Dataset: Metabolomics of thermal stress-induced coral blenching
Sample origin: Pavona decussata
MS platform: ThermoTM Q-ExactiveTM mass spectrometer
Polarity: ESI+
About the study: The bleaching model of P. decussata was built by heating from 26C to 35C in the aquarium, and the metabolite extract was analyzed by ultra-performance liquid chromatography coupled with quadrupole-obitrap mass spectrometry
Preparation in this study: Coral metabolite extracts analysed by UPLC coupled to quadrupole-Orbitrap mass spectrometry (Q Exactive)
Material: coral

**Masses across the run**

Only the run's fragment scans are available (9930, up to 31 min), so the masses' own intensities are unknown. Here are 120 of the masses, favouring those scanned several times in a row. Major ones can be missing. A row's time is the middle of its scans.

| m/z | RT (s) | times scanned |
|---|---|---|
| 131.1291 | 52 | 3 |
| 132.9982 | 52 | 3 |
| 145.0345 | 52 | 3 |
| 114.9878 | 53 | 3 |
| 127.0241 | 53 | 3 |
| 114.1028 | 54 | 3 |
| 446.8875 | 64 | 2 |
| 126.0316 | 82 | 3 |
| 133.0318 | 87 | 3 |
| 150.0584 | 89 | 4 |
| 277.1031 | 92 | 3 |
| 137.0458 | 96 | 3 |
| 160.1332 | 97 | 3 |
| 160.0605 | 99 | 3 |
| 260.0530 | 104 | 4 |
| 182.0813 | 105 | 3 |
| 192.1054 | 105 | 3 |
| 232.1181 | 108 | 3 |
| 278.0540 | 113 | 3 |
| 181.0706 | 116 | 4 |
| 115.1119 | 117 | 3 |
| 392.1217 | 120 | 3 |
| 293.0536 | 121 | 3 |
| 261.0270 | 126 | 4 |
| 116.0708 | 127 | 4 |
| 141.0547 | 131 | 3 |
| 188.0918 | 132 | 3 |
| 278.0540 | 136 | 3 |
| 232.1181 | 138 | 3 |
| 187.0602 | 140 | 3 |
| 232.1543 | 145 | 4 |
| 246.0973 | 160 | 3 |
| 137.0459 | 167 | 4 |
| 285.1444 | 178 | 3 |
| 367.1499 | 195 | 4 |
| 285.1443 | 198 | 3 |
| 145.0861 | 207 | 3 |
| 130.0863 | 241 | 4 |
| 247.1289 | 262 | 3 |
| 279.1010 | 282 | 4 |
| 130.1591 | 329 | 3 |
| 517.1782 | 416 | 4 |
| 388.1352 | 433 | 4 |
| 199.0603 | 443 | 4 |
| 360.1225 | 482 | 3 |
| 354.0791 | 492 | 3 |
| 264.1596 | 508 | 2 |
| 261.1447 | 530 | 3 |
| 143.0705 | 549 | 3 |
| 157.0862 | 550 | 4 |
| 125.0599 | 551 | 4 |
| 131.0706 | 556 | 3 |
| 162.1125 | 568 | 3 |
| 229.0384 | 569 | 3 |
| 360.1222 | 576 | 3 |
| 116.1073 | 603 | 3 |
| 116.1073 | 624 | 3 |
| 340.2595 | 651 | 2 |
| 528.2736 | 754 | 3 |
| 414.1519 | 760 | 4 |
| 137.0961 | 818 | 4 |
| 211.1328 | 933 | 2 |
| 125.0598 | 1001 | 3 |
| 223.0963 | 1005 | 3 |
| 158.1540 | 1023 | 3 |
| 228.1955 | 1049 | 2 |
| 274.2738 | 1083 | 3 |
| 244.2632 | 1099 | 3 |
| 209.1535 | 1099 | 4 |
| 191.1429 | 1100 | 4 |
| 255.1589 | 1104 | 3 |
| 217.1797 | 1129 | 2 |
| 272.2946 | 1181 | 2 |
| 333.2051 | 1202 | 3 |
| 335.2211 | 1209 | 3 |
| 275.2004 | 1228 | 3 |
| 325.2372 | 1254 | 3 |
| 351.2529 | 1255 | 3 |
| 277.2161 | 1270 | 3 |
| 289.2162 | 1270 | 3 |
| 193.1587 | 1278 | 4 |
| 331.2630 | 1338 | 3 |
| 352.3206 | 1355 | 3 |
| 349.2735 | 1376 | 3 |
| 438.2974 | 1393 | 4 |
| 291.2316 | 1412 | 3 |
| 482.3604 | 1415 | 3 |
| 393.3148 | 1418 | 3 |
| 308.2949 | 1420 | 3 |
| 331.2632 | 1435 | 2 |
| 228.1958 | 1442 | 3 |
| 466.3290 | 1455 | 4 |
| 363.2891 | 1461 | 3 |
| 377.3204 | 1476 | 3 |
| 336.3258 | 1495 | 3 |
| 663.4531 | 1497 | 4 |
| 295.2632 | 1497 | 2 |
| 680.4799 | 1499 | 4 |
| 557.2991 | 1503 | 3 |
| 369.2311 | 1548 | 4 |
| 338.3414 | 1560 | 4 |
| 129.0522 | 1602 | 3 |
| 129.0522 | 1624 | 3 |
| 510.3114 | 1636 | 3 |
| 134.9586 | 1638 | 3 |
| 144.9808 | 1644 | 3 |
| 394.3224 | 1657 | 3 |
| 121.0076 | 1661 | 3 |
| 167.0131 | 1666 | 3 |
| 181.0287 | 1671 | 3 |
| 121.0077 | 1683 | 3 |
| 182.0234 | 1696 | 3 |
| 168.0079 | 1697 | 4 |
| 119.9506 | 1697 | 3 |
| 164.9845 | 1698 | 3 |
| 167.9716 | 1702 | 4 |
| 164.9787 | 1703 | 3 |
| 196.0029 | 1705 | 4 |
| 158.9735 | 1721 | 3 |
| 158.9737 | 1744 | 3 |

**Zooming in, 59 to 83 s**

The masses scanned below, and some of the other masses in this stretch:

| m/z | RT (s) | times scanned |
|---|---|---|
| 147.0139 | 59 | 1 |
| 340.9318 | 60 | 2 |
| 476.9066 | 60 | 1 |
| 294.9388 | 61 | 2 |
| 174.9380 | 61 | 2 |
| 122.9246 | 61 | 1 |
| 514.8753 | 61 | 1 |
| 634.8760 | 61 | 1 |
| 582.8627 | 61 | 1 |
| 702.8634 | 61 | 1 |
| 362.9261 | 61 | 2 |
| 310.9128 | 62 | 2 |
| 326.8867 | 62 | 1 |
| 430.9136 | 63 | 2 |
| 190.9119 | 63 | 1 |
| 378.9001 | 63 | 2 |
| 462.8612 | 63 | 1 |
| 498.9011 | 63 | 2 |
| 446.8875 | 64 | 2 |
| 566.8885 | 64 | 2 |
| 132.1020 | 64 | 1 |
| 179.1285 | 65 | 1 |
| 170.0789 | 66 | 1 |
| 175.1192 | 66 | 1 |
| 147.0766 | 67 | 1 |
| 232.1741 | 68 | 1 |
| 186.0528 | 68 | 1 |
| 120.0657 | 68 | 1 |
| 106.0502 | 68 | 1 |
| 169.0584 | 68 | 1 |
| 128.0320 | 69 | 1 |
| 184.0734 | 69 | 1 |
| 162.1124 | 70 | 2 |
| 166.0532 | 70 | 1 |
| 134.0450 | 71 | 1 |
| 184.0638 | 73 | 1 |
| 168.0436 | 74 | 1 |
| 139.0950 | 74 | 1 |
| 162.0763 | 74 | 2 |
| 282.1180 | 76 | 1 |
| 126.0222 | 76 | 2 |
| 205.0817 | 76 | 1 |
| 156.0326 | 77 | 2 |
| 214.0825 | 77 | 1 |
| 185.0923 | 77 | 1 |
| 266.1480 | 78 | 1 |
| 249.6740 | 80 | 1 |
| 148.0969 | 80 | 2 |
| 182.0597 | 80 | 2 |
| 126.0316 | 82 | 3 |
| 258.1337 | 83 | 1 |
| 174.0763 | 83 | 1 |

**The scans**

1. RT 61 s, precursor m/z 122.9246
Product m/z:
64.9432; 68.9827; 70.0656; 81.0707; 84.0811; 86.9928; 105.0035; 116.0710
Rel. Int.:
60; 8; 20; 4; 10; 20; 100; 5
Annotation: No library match. No formula scored well.

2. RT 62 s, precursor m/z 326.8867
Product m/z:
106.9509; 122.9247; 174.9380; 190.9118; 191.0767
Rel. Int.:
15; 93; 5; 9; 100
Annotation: Likely inorganic or metal-containing ion. (p = 0.80)

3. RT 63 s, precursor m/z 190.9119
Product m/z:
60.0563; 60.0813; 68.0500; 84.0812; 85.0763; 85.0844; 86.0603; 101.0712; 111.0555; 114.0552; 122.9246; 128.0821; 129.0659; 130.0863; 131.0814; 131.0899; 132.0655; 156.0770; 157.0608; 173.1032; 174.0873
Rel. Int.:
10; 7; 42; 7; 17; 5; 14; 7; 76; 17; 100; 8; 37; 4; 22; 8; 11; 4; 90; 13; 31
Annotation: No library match. No formula scored well.

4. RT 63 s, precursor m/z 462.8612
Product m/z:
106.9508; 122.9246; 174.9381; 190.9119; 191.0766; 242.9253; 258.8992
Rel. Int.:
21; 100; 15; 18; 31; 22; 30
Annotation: Likely inorganic or metal-containing ion. (p = 0.80)

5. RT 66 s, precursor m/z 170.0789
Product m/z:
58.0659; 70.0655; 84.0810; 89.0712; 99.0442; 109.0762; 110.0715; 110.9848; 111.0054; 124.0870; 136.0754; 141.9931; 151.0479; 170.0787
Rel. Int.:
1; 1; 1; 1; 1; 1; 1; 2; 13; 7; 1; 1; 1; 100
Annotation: Best ion formula, uncertain: C6H13NNaO3+. (p = 0.53).
Chance of each structure for C6H13NO3 [M+Na]+: [(2R)-2-carboxy-2-hydroxyethyl]-trimethylazanium, C[N+](C)(C)CC(O)C(=O)[O-] (in silico) (0.11); not listed (0.89)
Annotated peaks: 170.0787 C6H13NNaO3+ precursor; 111.0054 C3H4NaO3+; 99.0442 C5H7O2+; 84.0810 C5H10N+; 70.0655 C4H8N+; 58.0659 C3H8N+

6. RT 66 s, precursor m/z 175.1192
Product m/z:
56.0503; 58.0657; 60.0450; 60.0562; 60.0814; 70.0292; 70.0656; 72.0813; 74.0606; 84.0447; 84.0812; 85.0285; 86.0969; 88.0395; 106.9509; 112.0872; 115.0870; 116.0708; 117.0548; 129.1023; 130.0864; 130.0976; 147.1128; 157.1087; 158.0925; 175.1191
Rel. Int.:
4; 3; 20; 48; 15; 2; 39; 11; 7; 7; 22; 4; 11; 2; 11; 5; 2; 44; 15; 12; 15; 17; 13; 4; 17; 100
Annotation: Formula C6H14N4O2, ion [M+H]+. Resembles Arginine (N=C(N)NCCCC(N)C(=O)O) but not peak for peak; possibly an isomer. Compound class: Organic acids and derivatives > Carboxylic acids and derivatives.
Annotated peaks: 175.1191 C6H15N4O2+ precursor; 158.0925 C6H12N3O2+; 157.1087 C6H13N4O+; 130.0976 C5H12N3O+; 116.0708 C5H10NO2+; 115.0870 C5H11N2O+; 112.0872 C5H10N3+; 72.0813 C4H10N+; 70.0656 C4H8N+

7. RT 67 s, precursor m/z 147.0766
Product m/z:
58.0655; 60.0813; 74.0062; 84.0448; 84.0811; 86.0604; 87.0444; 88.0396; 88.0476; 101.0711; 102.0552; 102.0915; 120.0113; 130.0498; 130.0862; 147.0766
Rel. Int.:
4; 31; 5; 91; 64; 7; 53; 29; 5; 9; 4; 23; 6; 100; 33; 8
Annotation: Likely Glutamine, NC(=O)CCC(N)C(=O)O (C5H10N2O3, [M+H]+). (p = 0.85). Likely class: Carboxylic acids and derivatives.
Chance of each structure for C5H10N2O3 [M+H]+: Glutamine, NC(=O)CCC(N)C(=O)O (0.85); not listed (0.15)
Annotated peaks: 147.0766 C5H11N2O3+ precursor; 130.0498 C5H8NO3+; 102.0552 C4H8NO2+; 101.0711 C4H9N2O+; 88.0396 C3H6NO2+; 87.0444 C4H7O2+; 86.0604 C4H8NO+; 84.0448 C4H6NO+; 60.0813 C3H10N+; 58.0655 C3H8N+

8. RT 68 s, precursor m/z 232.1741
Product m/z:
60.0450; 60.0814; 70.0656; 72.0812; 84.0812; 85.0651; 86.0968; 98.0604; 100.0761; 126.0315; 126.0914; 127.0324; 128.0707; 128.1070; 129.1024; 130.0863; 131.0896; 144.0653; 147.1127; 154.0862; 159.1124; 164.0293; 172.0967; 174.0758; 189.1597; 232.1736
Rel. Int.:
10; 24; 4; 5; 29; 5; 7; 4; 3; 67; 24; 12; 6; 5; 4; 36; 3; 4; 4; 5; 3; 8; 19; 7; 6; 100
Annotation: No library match. No formula scored well. Low-mass fragments fit 128.1070 C7H14NO+, 86.0968 C5H12N+, 85.0651 C5H9O+, 84.0812 C5H10N+, 72.0812 C4H10N+, 70.0656 C4H8N+, 60.0814 C3H10N+, 60.0450 C2H6NO+.

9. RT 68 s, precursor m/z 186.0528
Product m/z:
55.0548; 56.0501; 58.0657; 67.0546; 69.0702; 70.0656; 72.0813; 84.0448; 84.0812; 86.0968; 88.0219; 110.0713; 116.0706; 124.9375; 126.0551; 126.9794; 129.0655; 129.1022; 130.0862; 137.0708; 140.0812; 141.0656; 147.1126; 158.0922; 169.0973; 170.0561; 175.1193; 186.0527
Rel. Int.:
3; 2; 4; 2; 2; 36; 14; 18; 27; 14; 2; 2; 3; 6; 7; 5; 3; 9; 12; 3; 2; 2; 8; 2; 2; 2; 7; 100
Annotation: C6H13KNO3+; most likely C6H13NO3 as [M+K]+. No structure assigned. Another ion of the same compound would help confirm this. (p = 0.80).
Annotated peaks: 186.0527 C6H13KNO3+ precursor; 130.0862 C6H12NO2+; 126.9794 C3H4KO3+; 116.0706 C5H10NO2+; 86.0968 C5H12N+; 84.0812 C5H10N+; 84.0448 C4H6NO+; 72.0813 C4H10N+; 70.0656 C4H8N+; 69.0702 C5H9+; 67.0546 C5H7+; 58.0657 C3H8N+; 56.0501 C3H6N+; 55.0548 C4H7+

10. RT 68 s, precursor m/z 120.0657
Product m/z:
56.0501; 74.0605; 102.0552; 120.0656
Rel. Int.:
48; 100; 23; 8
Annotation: C4H10NO3+; most likely C4H9NO3 as [M+H]+. No structure assigned. (p = 1.00). Likely class: Carboxylic acids and derivatives.
Chance of each structure for C4H9NO3 [M+H]+: threonine, CC(O)C(N)C(=O)O (0.16); not listed (0.84)
Annotated peaks: 120.0656 C4H10NO3+ precursor; 102.0552 C4H8NO2+; 74.0605 C3H8NO+; 56.0501 C3H6N+

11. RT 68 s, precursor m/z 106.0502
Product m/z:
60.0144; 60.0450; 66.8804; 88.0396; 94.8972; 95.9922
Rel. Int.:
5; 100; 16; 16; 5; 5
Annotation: C3H8NO3+; most likely C3H7NO3 as [M+H]+. No structure assigned. (p = 0.97). Likely class: Carboxylic acids and derivatives.
Chance of each structure for C3H7NO3 [M+H]+: SERINE, NC(CO)C(=O)O (0.49); 1-amino-1,3-dihydroxypropan-2-one, NC(O)C(=O)CO (0.03); Isoserine, NCC(O)C(=O)O (0.03); not listed (0.45)
Annotated peaks: 88.0396 C3H6NO2+; 60.0450 C2H6NO+

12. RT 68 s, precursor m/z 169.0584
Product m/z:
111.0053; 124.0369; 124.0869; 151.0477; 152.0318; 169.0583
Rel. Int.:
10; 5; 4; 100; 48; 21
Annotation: Appears at about the same time as scan 7, and together they fit one molecule, C5H10N2O3, as [M+H]+ there and [M+Na]+ here. Best structure, with high confidence: Glutamine, NC(=O)CCC(N)C(=O)O (C5H10N2O3, [M+Na]+). (p = 0.92). Likely class: Carboxylic acids and derivatives.
Chance of each structure for C5H10N2O3 [M+Na]+: Glutamine, NC(=O)CCC(N)C(=O)O (0.92); not listed (0.08)
Annotated peaks: 169.0583 C5H10N2NaO3+ precursor; 152.0318 C5H7NNaO3+; 151.0477 C5H8N2NaO2+; 124.0369 C4H7NNaO2+; 111.0053 C3H4NaO3+

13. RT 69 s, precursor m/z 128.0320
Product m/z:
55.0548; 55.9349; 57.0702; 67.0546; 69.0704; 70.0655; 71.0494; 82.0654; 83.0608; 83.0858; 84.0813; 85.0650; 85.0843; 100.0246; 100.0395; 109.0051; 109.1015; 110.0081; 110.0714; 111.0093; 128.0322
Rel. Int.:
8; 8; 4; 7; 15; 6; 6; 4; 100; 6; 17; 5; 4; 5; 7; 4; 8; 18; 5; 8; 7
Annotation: Elutes with scan 11, and together they fit one molecule, C3H7NO3, as [M+H]+ there and [M+Na]+ here. That would make the ion C3H7NNaO3+.

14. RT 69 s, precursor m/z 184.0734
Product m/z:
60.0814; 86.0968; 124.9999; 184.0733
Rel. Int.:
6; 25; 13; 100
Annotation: Best structure, with high confidence: Phosphocholine, C[N+](C)(C)CCOP(=O)([O-])O (C5H15NO4P, [M]+). (p = 0.96).
Chance of each structure for C5H14NO4P [M]+: Phosphocholine, C[N+](C)(C)CCOP(=O)([O-])O (0.96); not listed (0.04)
Annotated peaks: 184.0733 C5H15NO4P+ precursor; 124.9999 C2H6O4P+; 86.0968 C5H12N+; 60.0814 C3H10N+ protonated trimethylamine

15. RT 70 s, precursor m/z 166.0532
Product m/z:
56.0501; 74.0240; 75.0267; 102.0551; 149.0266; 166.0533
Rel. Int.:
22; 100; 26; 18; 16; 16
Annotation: Neutral formula C5H11NO3S ([M+H]+); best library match Methionine sulfoxide, SMILES CS(=O)CCC(N)C(=O)O. Belongs to Carboxylic acids and derivatives.
Annotated peaks: 166.0533 C5H12NO3S+ precursor; 149.0266 C5H9O3S+; 102.0551 C4H8NO2+ (piece *CCC(N)C(=O)O); 74.0240 C2H4NO2+; 56.0501 C3H6N+

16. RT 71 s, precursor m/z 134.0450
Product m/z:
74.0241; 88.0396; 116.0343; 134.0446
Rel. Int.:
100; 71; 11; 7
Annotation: Best structure, with high confidence: Aspartic acid, NC(CC(=O)O)C(=O)O (C4H7NO4, [M+H]+). (p = 0.97). Likely class: Carboxylic acids and derivatives.
Chance of each structure for C4H7NO4 [M+H]+: Aspartic acid, NC(CC(=O)O)C(=O)O (0.97); not listed (0.03)
Annotated peaks: 134.0446 C4H8NO4+ precursor; 116.0343 C4H6NO3+; 88.0396 C3H6NO2+; 74.0241 C2H4NO2+

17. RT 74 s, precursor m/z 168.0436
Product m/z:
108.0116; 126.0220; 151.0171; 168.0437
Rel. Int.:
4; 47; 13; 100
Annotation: Likely 2-carbamimidamidoethanesulfonic acid, N=C(N)NCCS(=O)(=O)O (C3H9N3O3S, [M+H]+). (p = 0.71). Likely class: Organic sulfonic acids and derivatives.
Chance of each structure for C3H9N3O3S [M+H]+: 2-carbamimidamidoethanesulfonic acid, N=C(N)NCCS(=O)(=O)O (0.71); not listed (0.29)
Annotated peaks: 168.0437 C3H10N3O3S+ precursor; 151.0171 C3H7N2O3S+; 126.0220 C2H8NO3S+; 108.0116 C2H6NO2S+

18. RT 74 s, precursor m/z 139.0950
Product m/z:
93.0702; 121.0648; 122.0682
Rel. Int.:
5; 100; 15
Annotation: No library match. No formula scored well.

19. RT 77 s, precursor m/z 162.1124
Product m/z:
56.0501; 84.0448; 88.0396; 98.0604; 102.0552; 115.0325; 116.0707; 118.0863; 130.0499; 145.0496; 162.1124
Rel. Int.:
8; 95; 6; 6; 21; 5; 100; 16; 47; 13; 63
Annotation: Composition C7H16NO3+; not identified further. (p = 0.99).
Annotated peaks: 162.1124 C7H16NO3+ precursor; 118.0863 C5H12NO2+; 116.0707 C5H10NO2+; 102.0552 C4H8NO2+; 98.0604 C5H8NO+; 88.0396 C3H6NO2+; 84.0448 C4H6NO+; 56.0501 C3H6N+

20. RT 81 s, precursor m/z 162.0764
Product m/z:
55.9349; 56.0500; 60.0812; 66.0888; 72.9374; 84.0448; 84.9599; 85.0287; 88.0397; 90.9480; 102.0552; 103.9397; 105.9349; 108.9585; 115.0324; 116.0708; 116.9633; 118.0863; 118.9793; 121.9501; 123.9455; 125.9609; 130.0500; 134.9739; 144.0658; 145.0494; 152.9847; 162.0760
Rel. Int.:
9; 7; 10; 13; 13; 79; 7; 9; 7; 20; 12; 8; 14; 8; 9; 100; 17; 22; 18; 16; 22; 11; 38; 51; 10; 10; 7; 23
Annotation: [M+H]+ of C6H11NO4; best candidate, uncertain: Glutamic acid gamma methyl ester, COC(=O)CCC(N)C(=O)O. (p = 0.56). Likely class: Carboxylic acids and derivatives.
Chance of each structure for C6H11NO4 [M+H]+: Glutamic acid gamma methyl ester, COC(=O)CCC(N)C(=O)O (0.56); methyl glutamate, COC(=O)C(N)CCC(=O)O (0.07); COC(=O)CCC(O)C(N)=O (in silico) (0.03); not listed (0.34)
Annotated peaks: 162.0760 C6H12NO4+ precursor; 145.0494 C6H9O4+; 144.0658 C6H10NO3+; 130.0500 C5H8NO3+; 118.0863 C5H12NO2+; 116.0708 C5H10NO2+; 102.0552 C4H8NO2+; 88.0397 C3H6NO2+; 85.0287 C4H5O2+; 84.0448 C4H6NO+; 60.0812 C3H10N+; 56.0500 C3H6N+

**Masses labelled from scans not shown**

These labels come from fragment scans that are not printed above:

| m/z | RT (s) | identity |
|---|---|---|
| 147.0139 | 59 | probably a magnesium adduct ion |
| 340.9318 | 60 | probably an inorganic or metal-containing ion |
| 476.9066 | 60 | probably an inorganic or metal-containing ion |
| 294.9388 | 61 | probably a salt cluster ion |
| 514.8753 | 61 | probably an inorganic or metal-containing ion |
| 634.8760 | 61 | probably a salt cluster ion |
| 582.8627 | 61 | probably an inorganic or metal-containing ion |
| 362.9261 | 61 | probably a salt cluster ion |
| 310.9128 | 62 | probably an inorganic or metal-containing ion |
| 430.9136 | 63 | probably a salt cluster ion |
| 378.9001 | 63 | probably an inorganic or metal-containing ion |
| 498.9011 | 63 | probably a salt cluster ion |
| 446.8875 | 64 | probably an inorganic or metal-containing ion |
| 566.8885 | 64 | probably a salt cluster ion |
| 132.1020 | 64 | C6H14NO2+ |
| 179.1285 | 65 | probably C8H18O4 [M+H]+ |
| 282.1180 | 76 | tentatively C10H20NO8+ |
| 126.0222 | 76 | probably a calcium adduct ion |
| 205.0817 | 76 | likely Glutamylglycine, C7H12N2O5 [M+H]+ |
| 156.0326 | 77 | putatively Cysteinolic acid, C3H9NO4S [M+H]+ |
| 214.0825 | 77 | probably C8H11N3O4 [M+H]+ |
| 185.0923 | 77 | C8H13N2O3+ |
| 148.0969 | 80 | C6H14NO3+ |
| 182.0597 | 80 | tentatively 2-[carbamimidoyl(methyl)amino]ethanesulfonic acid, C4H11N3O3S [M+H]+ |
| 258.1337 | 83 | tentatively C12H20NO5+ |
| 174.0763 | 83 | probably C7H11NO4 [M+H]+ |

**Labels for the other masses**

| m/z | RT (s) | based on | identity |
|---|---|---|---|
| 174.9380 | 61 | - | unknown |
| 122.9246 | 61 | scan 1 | unknown |
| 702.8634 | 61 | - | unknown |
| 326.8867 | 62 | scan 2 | probably an inorganic or metal-containing ion |
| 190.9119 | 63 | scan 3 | unknown |
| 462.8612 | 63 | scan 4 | probably an inorganic or metal-containing ion |
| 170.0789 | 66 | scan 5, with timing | probably [M+Na]+ of the molecule that gives 186.0528 (C6H13NO3) |
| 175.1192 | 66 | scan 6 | tentatively Arginine or an isomer, C6H14N4O2 [M+H]+ |
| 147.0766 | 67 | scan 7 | likely Glutamine, C5H10N2O3 [M+H]+ |
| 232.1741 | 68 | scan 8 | unknown |
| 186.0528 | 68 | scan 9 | probably C6H13NO3 [M+K]+ |
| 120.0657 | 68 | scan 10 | probably C4H9NO3 [M+H]+ |
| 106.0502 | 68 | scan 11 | probably C3H7NO3 [M+H]+ |
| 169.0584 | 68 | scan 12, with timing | probably [M+Na]+ of the molecule that gives 147.0766 (likely Glutamine) |
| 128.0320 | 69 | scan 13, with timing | probably [M+Na]+ of the molecule that gives 106.0502 (C3H7NO3) |
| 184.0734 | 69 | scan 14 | Phosphocholine, C5H15NO4P [M]+ |
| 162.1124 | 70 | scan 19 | C7H16NO3+ |
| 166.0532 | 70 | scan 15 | putatively Methionine sulfoxide, C5H11NO3S [M+H]+ |
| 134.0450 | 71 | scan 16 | Aspartic acid, C4H7NO4 [M+H]+ |
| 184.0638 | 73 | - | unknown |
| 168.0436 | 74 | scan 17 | likely 2-carbamimidamidoethanesulfonic acid, C3H9N3O3S [M+H]+ |
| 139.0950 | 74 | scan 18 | unknown |
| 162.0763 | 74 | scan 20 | tentatively Glutamic acid gamma methyl ester, C6H11NO4 [M+H]+ |
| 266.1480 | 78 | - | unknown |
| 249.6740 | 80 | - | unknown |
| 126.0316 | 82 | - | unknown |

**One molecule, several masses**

- At 67 s, 2 masses probably come from one molecule, likely Glutamine (C5H10N2O3): 147.0766 [M+H]+ and 169.0584 [M+Na]+.
- At 68 s, 2 masses probably come from one molecule, C6H13NO3: 186.0528 [M+K]+ and 170.0789 [M+Na]+.
- At 68 s, 2 masses probably come from one molecule, C3H7NO3: 106.0502 [M+H]+ and 128.0320 [M+Na]+.